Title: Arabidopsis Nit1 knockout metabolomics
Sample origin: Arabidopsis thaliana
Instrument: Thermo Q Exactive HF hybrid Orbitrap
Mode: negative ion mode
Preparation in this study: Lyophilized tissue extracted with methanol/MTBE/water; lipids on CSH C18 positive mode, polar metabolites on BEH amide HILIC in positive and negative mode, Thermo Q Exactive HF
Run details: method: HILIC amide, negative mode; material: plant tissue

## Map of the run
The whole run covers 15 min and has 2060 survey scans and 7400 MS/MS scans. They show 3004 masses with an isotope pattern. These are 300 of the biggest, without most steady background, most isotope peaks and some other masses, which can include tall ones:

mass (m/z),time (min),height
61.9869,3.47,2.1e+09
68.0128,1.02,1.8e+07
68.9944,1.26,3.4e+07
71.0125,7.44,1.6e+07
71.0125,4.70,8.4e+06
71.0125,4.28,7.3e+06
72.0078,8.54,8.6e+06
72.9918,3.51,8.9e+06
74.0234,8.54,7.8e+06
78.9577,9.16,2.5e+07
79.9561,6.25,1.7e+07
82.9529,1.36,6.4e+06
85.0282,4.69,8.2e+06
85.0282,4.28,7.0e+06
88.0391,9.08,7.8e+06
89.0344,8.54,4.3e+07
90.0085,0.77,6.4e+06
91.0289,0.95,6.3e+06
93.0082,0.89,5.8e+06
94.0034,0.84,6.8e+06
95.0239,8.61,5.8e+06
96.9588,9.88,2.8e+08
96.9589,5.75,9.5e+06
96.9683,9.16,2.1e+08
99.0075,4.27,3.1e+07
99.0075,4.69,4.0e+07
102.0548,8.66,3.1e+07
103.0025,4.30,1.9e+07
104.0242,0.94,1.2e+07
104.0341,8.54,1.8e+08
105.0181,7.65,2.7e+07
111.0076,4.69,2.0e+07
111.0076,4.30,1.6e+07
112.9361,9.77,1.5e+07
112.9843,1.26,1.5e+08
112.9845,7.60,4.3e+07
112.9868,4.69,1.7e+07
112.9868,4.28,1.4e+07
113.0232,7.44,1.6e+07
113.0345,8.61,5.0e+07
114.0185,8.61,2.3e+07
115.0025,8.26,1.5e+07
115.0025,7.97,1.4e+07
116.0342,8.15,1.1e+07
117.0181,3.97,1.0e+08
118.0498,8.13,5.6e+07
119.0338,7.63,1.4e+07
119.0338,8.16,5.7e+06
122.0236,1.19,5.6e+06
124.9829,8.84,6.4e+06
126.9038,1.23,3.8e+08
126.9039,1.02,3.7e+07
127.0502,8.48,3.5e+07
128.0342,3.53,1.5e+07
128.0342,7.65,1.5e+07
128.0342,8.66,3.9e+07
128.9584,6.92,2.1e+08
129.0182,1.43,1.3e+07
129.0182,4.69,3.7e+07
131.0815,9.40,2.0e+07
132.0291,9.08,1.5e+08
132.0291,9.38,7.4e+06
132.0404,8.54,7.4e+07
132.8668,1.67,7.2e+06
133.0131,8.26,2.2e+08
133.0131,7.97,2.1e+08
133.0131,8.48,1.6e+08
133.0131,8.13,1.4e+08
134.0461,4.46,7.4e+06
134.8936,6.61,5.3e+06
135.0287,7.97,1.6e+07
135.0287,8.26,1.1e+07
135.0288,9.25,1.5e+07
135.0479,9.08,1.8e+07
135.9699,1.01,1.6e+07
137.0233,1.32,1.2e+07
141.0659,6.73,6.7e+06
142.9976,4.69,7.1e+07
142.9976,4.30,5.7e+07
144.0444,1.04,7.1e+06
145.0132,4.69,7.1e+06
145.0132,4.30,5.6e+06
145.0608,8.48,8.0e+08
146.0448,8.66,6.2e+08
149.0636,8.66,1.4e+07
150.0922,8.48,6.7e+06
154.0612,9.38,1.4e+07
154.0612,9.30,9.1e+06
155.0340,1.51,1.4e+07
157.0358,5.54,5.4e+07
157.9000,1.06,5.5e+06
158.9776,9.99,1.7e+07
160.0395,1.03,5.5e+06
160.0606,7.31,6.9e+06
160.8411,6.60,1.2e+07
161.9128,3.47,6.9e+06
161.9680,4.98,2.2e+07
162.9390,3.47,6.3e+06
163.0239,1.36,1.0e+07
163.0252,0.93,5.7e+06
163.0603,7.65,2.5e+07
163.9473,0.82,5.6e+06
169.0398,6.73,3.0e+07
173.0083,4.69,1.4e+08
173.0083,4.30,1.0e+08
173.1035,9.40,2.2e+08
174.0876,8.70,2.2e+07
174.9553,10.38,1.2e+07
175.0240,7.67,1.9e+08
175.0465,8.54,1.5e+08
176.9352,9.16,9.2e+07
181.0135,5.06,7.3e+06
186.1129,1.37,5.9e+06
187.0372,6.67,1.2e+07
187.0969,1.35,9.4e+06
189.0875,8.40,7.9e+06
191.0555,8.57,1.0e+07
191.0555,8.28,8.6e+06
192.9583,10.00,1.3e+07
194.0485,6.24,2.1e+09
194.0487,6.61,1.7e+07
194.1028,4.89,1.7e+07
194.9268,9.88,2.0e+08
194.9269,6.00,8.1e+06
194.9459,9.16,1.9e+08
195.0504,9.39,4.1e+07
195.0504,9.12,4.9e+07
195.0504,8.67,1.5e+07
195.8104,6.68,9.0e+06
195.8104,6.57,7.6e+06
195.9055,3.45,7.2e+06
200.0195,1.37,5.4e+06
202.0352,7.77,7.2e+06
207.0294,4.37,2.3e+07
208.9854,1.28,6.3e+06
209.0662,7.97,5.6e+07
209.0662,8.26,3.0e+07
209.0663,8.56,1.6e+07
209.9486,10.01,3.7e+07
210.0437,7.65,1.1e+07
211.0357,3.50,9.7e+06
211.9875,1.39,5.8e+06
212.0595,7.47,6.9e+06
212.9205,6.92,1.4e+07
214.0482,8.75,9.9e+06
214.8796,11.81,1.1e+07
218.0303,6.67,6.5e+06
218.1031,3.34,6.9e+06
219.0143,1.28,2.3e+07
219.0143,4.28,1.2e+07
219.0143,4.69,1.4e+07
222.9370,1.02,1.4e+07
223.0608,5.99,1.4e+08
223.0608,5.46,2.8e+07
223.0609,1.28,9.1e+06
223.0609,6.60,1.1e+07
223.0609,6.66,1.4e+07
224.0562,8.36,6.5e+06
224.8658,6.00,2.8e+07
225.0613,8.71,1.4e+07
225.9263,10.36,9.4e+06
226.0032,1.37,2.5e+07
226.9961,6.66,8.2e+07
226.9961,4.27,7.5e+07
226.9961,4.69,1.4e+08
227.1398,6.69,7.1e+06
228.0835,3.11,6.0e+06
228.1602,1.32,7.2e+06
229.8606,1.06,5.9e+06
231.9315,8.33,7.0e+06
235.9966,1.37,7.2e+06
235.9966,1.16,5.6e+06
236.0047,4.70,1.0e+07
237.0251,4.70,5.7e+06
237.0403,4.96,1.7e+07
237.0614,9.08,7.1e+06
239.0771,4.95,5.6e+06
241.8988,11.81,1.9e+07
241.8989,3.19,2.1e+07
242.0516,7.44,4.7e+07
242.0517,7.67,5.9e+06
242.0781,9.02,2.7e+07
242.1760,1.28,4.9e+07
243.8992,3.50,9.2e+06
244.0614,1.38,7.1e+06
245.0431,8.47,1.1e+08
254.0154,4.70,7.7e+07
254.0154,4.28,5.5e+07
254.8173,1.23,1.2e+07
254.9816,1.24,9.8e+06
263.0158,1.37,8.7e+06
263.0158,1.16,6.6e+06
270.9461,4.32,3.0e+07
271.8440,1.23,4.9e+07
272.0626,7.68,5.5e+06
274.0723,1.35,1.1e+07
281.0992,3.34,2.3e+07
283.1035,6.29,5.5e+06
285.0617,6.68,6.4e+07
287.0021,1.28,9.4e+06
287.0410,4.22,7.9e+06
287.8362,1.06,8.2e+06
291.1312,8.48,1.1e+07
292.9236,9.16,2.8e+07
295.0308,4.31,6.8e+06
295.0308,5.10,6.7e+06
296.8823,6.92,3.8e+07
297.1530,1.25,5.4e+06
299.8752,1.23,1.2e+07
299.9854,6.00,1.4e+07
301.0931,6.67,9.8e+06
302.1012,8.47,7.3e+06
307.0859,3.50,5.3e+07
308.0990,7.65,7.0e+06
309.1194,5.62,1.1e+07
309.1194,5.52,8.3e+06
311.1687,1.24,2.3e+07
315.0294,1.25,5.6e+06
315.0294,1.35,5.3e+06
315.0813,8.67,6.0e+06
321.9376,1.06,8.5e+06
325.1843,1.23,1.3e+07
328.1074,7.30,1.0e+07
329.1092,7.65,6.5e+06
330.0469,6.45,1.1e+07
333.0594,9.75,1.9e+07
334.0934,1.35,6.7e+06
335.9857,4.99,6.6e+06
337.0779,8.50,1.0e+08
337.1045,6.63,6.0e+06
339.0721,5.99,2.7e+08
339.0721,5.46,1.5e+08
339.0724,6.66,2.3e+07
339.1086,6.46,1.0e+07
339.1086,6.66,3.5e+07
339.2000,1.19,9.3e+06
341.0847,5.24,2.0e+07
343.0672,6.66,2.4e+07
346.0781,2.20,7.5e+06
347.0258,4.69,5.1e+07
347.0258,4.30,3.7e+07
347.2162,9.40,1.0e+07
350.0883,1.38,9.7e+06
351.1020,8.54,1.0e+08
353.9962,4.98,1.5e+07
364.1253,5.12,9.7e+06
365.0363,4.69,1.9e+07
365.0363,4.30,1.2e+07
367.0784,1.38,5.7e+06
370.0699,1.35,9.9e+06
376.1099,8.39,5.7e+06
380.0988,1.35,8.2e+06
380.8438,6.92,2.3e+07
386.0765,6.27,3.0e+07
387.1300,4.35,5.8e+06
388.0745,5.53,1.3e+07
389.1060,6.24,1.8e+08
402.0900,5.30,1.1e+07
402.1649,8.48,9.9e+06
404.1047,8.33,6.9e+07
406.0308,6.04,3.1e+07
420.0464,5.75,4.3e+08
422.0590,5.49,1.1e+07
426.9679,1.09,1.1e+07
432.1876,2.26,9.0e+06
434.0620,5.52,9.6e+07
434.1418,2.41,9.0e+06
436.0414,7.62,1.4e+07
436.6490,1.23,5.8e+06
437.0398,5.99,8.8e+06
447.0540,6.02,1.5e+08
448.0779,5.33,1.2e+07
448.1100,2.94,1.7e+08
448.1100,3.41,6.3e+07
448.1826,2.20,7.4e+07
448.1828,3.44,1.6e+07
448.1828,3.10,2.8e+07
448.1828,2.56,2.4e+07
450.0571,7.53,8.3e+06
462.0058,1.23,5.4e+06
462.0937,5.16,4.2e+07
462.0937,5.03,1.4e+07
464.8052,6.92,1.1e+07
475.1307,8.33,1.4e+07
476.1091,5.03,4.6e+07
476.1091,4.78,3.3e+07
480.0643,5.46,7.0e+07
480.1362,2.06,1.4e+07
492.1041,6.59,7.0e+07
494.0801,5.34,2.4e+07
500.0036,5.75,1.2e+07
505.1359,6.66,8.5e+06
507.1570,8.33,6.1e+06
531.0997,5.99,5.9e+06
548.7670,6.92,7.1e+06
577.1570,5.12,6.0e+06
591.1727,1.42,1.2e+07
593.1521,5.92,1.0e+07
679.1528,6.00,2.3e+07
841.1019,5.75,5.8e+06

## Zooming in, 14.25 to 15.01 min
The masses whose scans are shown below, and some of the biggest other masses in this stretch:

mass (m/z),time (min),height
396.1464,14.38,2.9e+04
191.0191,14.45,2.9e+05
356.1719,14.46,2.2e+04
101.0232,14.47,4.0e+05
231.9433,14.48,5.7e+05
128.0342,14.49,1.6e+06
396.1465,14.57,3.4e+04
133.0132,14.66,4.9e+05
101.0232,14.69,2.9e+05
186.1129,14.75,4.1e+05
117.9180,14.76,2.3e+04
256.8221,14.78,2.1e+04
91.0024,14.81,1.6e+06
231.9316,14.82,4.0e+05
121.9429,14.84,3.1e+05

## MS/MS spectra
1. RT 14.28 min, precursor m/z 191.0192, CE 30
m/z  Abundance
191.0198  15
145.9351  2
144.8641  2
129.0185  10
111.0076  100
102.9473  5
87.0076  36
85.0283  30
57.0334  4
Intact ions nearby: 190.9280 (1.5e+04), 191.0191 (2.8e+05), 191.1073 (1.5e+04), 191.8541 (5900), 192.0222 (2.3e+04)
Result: [M-H]-, C6H8O7, O=C(O)CC(O)(CC(=O)O)C(=O)O, Citric acid [level 2]. Compound class: Organic acids and derivatives / Carboxylic acids and derivatives.
Peaks: 191.0198: C6H7O7- precursor | 129.0185: C5H5O4- (loss of CH2O3) | 111.0076: C5H3O3- (loss of CH4O4) | 87.0076: C3H3O3- (loss of C3H4O4) | 85.0283: C4H5O2- (loss of C2H2O5) | 57.0334: C3H5O- (loss of C3H2O6)

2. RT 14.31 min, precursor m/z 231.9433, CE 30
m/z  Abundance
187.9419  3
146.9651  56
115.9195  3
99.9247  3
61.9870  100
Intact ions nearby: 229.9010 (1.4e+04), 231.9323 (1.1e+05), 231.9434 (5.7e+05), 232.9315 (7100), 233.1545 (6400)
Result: Reads as inorganic or metal-containing ion. Confidence 0.80.

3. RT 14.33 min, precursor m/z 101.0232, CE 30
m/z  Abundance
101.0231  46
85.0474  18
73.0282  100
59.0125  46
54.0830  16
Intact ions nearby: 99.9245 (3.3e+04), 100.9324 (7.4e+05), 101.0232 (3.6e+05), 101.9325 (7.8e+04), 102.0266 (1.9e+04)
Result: Composition C4H5O3-; not identified further. A better scan would help confirm this. Confidence 0.97. The spectrum may be mixed.
Peaks: 101.0231: C4H5O3- precursor | 73.0282: C3H5O2- (loss of CO) | 59.0125: C2H3O2- (loss of C2H2O)

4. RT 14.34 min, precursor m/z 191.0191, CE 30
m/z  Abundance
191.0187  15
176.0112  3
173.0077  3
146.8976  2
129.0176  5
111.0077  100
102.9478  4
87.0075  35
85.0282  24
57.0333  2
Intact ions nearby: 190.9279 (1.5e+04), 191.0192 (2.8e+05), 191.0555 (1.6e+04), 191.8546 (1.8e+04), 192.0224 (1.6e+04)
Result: Putatively Citric acid (C6H8O7, [M-H]-): O=C(O)CC(O)(CC(=O)O)C(=O)O. Belongs to Carboxylic acids and derivatives.
Peaks: 191.0187: C6H7O7- precursor | 173.0077: C6H5O6- (loss of H2O) | 129.0176: C5H5O4- (loss of CH2O3) | 111.0077: C5H3O3- (loss of CH4O4) | 87.0075: C3H3O3- (loss of C3H4O4) | 85.0282: C4H5O2- (loss of C2H2O5) | 57.0333: C3H5O- (loss of C3H2O6)

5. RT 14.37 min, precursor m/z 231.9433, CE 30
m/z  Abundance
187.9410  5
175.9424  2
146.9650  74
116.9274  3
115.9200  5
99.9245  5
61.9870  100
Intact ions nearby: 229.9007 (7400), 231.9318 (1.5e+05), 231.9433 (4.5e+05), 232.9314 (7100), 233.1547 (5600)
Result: Reads as inorganic or metal-containing ion. Confidence 0.80.

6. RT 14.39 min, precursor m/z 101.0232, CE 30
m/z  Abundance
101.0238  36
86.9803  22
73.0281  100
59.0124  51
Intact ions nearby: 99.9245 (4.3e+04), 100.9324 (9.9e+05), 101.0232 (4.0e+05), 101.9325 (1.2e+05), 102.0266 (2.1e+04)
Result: Tentative composition C4H5O3-. A better scan would help confirm this. Confidence 0.88. The spectrum may be mixed.
Peaks: 101.0238: C4H5O3- precursor | 73.0281: C3H5O2- (loss of CO) | 59.0124: C2H3O2- (loss of C2H2O)

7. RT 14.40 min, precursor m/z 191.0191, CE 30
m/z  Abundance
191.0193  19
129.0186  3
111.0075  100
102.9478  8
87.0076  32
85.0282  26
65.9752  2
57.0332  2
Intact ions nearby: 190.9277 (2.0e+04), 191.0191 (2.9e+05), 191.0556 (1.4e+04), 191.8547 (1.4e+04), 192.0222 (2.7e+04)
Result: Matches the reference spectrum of Citric acid. Formula C6H8O7, ion [M-H]-, structure O=C(O)CC(O)(CC(=O)O)C(=O)O. (Organic acids and derivatives > Carboxylic acids and derivatives).
Peaks: 191.0193: C6H7O7- precursor | 129.0186: C5H5O4- (loss of CH2O3) | 111.0075: C5H3O3- (loss of CH4O4) | 87.0076: C3H3O3- (loss of C3H4O4) | 85.0282: C4H5O2- (loss of C2H2O5) | 57.0332: C3H5O- (loss of C3H2O6)

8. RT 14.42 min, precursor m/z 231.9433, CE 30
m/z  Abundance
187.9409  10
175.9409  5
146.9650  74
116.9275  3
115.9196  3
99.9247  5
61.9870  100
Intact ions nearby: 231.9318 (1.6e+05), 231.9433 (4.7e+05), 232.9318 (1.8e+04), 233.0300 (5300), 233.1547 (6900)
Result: Reads as inorganic or metal-containing ion. Confidence 0.80.

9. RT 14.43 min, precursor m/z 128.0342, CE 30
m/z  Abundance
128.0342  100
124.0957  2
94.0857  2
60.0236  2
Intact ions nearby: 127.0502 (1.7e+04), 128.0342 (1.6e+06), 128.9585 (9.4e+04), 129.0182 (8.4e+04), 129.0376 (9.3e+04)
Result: Tentative composition C5H6NO3-.

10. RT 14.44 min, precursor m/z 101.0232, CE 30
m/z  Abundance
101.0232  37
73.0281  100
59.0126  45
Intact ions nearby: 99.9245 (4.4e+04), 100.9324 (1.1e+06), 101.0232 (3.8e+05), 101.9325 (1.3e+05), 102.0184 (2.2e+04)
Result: Composition C4H5O3-; not identified further. Confidence 0.91.
Peaks: 101.0232: C4H5O3- precursor | 73.0281: C3H5O2- (loss of CO) | 59.0126: C2H3O2- (loss of C2H2O)

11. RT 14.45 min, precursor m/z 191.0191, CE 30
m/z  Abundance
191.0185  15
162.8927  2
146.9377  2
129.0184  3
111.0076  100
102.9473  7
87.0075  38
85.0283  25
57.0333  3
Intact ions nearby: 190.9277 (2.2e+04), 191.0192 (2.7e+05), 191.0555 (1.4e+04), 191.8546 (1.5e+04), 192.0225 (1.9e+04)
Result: Citric acid, C6H8O7, [M-H]-, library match (level 2). SMILES O=C(O)CC(O)(CC(=O)O)C(=O)O A positional isomer or stereoisomer could give the same spectrum. Class: Organic acids and derivatives / Carboxylic acids and derivatives.
Peaks: 191.0185: C6H7O7- precursor | 129.0184: C5H5O4- (loss of CH2O3) | 111.0076: C5H3O3- (loss of CH4O4) | 87.0075: C3H3O3- (loss of C3H4O4) | 85.0283: C4H5O2- (loss of C2H2O5) | 57.0333: C3H5O- (loss of C3H2O6)

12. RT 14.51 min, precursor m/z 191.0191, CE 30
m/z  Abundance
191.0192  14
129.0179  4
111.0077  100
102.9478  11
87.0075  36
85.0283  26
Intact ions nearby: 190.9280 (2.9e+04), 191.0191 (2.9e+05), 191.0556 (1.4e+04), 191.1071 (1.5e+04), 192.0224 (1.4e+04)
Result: C6H8O7, seen as [M-H]-. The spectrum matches Citric acid, OC(CC(=O)O)(CC(=O)O)C(=O)O (MSI level 2). Compound class: Organic acids and derivatives / Carboxylic acids and derivatives.
Peaks: 191.0192: C6H7O7- precursor | 129.0179: C5H5O4- (loss of CH2O3) | 111.0077: C5H3O3- (loss of CH4O4) | 87.0075: C3H3O3- (loss of C3H4O4) | 85.0283: C4H5O2- (loss of C2H2O5)

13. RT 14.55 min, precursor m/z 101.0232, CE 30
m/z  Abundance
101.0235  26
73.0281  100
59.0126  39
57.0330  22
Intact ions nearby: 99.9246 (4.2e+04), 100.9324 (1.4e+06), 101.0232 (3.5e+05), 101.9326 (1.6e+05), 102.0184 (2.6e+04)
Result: Composition C4H5O3-; not identified further. Confidence 0.97.
Peaks: 101.0235: C4H5O3- precursor | 73.0281: C3H5O2- (loss of CO) | 59.0126: C2H3O2- (loss of C2H2O) | 57.0330: C3H5O- (loss of CO2)

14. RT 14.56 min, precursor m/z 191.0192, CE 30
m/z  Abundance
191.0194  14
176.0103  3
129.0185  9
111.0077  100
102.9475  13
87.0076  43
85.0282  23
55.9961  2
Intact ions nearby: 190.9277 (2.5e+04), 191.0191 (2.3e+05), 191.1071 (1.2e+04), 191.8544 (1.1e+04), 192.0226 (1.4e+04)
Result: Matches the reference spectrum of Citric acid. Formula C6H8O7, ion [M-H]-, structure O=C(O)CC(O)(CC(=O)O)C(=O)O. Compound class: Organic acids and derivatives / Carboxylic acids and derivatives.
Peaks: 191.0194: C6H7O7- precursor | 129.0185: C5H5O4- (loss of CH2O3) | 111.0077: C5H3O3- (loss of CH4O4) | 87.0076: C3H3O3- (loss of C3H4O4) | 85.0282: C4H5O2- (loss of C2H2O5)

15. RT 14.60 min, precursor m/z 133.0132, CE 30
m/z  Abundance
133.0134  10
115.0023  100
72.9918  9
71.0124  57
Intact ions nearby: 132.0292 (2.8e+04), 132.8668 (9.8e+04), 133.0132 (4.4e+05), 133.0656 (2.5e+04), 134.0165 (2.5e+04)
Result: Composition C4H5O5-; not identified further. Confidence 0.92.
Peaks: 133.0134: C4H5O5- precursor | 115.0023: C4H3O4- (loss of H2O) | 72.9918: C2HO3- (loss of C2H4O2) | 71.0124: C3H3O2- (loss of CH2O3)

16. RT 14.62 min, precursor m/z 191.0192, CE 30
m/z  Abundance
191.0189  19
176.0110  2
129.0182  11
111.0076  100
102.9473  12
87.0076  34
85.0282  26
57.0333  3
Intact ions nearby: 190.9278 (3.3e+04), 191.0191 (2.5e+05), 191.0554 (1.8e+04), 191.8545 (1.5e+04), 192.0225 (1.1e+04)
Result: [M-H]- of Citric acid (C6H8O7); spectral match. O=C(O)CC(O)(CC(=O)O)C(=O)O. Class: Carboxylic acids and derivatives.
Peaks: 191.0189: C6H7O7- precursor | 129.0182: C5H5O4- (loss of CH2O3) | 111.0076: C5H3O3- (loss of CH4O4) | 87.0076: C3H3O3- (loss of C3H4O4) | 85.0282: C4H5O2- (loss of C2H2O5) | 57.0333: C3H5O- (loss of C3H2O6)

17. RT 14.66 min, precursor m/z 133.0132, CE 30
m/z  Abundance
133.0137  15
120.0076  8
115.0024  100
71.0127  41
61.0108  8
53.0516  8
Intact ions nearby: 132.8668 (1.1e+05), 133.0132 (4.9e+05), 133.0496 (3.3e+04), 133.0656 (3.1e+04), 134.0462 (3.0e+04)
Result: Composition C4H5O5-; not identified further. Confidence 0.93.
Peaks: 133.0137: C4H5O5- precursor | 115.0024: C4H3O4- (loss of H2O) | 71.0127: C3H3O2- (loss of CH2O3)

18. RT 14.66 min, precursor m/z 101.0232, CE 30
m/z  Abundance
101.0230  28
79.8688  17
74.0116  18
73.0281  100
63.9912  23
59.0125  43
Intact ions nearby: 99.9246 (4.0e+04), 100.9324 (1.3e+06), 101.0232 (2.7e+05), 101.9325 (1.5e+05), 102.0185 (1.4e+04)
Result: Composition C4H5O3-; not identified further. Confidence 1.00.
Peaks: 101.0230: C4H5O3- precursor | 73.0281: C3H5O2- (loss of CO) | 59.0125: C2H3O2- (loss of C2H2O)

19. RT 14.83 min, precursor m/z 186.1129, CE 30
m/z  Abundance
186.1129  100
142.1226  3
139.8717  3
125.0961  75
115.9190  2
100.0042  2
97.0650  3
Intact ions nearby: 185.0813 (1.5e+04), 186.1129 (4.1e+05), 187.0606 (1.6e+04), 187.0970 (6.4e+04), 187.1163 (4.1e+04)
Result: [M-H]- of C9H17NO3; best candidate, uncertain: 9-amino-9-oxononanoic acid, NC(=O)CCCCCCCC(=O)O. Confidence 0.50. Class: Fatty Acyls.
Peaks: 186.1129: C9H16NO3- precursor | 125.0961: C8H13O- (loss of CH3NO2)
Chance of each structure for C9H17NO3 [M-H]-: 9-amino-9-oxononanoic acid, NC(=O)CCCCCCCC(=O)O (0.50) | 8-amino-2-methyl-8-oxooctanoic acid, CC(CCCCCC(N)=O)C(=O)O (0.04) | something else (0.46)

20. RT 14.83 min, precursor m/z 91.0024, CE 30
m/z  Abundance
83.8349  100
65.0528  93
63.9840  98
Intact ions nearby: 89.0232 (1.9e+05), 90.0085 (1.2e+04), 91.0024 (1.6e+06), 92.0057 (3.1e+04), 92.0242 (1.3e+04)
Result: Reads as inorganic or metal-containing ion. A better scan would help confirm this. Confidence 0.78.

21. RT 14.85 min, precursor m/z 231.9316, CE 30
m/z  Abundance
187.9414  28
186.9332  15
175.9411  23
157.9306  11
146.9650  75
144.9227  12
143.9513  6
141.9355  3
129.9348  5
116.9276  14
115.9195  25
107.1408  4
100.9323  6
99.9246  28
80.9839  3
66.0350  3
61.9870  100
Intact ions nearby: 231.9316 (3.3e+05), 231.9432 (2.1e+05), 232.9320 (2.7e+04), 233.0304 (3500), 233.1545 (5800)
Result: Reads as inorganic or metal-containing ion. Confidence 0.80.

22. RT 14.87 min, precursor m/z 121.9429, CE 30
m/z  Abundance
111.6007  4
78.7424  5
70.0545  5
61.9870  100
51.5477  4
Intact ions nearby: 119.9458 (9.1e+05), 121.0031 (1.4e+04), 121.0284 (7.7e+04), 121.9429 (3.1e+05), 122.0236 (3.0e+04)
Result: Reads as inorganic or metal-containing ion. A better scan would help confirm this. Confidence 0.78.

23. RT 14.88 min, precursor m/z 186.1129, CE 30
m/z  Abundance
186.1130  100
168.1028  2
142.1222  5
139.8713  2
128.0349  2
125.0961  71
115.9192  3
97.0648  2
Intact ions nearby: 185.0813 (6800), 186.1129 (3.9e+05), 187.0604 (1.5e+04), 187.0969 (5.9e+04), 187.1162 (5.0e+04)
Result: [M-H]- of C9H17NO3; best candidate, uncertain: 9-amino-9-oxononanoic acid, NC(=O)CCCCCCCC(=O)O. Confidence 0.50. Class: Fatty Acyls.
Peaks: 186.1130: C9H16NO3- precursor | 142.1222: C8H16NO- (loss of CO2) | 125.0961: C8H13O- (loss of CH3NO2)
Chance of each structure for C9H17NO3 [M-H]-: 9-amino-9-oxononanoic acid, NC(=O)CCCCCCCC(=O)O (0.50) | 8-amino-2-methyl-8-oxooctanoic acid, CC(CCCCCC(N)=O)C(=O)O (0.04) | something else (0.46)

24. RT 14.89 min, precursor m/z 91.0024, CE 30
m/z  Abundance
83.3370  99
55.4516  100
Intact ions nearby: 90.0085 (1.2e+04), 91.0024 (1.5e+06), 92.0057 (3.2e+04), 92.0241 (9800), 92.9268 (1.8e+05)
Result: Reads as inorganic or metal-containing ion. A better scan would help confirm this. Confidence 0.78.

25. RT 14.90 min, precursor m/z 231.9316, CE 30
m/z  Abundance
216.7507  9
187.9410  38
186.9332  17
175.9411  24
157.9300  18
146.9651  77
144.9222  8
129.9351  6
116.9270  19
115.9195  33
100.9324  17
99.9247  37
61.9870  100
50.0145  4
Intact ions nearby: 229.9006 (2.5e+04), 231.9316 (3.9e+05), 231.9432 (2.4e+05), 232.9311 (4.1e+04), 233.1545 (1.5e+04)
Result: Reads as inorganic or metal-containing ion. Confidence 0.80.

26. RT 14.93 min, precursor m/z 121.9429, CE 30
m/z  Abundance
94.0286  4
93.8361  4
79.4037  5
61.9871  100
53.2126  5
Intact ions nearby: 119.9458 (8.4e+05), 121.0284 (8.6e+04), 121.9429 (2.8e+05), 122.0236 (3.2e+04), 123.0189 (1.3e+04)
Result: Reads as inorganic or metal-containing ion. A better scan would help confirm this. Confidence 0.78.

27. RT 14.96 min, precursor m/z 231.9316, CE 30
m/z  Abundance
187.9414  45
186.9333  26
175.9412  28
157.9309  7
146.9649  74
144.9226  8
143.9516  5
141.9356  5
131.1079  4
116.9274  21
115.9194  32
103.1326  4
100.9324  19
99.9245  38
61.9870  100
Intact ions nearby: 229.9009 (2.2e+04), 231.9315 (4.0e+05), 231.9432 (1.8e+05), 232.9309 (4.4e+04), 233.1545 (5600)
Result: Reads as inorganic or metal-containing ion. Confidence 0.80.

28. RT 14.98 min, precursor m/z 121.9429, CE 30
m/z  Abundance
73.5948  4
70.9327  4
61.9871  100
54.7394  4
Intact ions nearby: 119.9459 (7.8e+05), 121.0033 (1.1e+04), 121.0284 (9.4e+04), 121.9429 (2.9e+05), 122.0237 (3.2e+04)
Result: Reads as inorganic or metal-containing ion. A better scan would help confirm this. Confidence 0.78.

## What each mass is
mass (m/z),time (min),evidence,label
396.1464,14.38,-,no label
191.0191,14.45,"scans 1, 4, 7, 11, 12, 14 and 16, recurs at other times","putatively Citric acid, C6H8O7 [M-H]- (perhaps background, or a peak's tail)"
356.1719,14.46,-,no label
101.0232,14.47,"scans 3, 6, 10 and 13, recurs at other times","probably C4H5O3- (the spectrum may be mixed) (perhaps background, or a peak's tail)"
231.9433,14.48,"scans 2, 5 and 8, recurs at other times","probably an inorganic or metal-containing ion (perhaps background, or a peak's tail)"
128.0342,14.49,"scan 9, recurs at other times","tentatively C5H6NO3- (perhaps background, or a peak's tail)"
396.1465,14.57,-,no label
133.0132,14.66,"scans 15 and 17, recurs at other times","C4H5O5- (perhaps background, or a peak's tail)"
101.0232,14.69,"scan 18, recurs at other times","C4H5O3- (perhaps background, or a peak's tail)"
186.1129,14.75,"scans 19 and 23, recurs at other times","tentatively 9-amino-9-oxononanoic acid, C9H17NO3 [M-H]- (perhaps background, or a peak's tail)"
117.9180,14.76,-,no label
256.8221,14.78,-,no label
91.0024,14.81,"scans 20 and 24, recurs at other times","probably an inorganic or metal-containing ion (perhaps background, or a peak's tail)"
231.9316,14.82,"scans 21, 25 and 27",probably an inorganic or metal-containing ion
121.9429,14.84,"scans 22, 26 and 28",probably an inorganic or metal-containing ion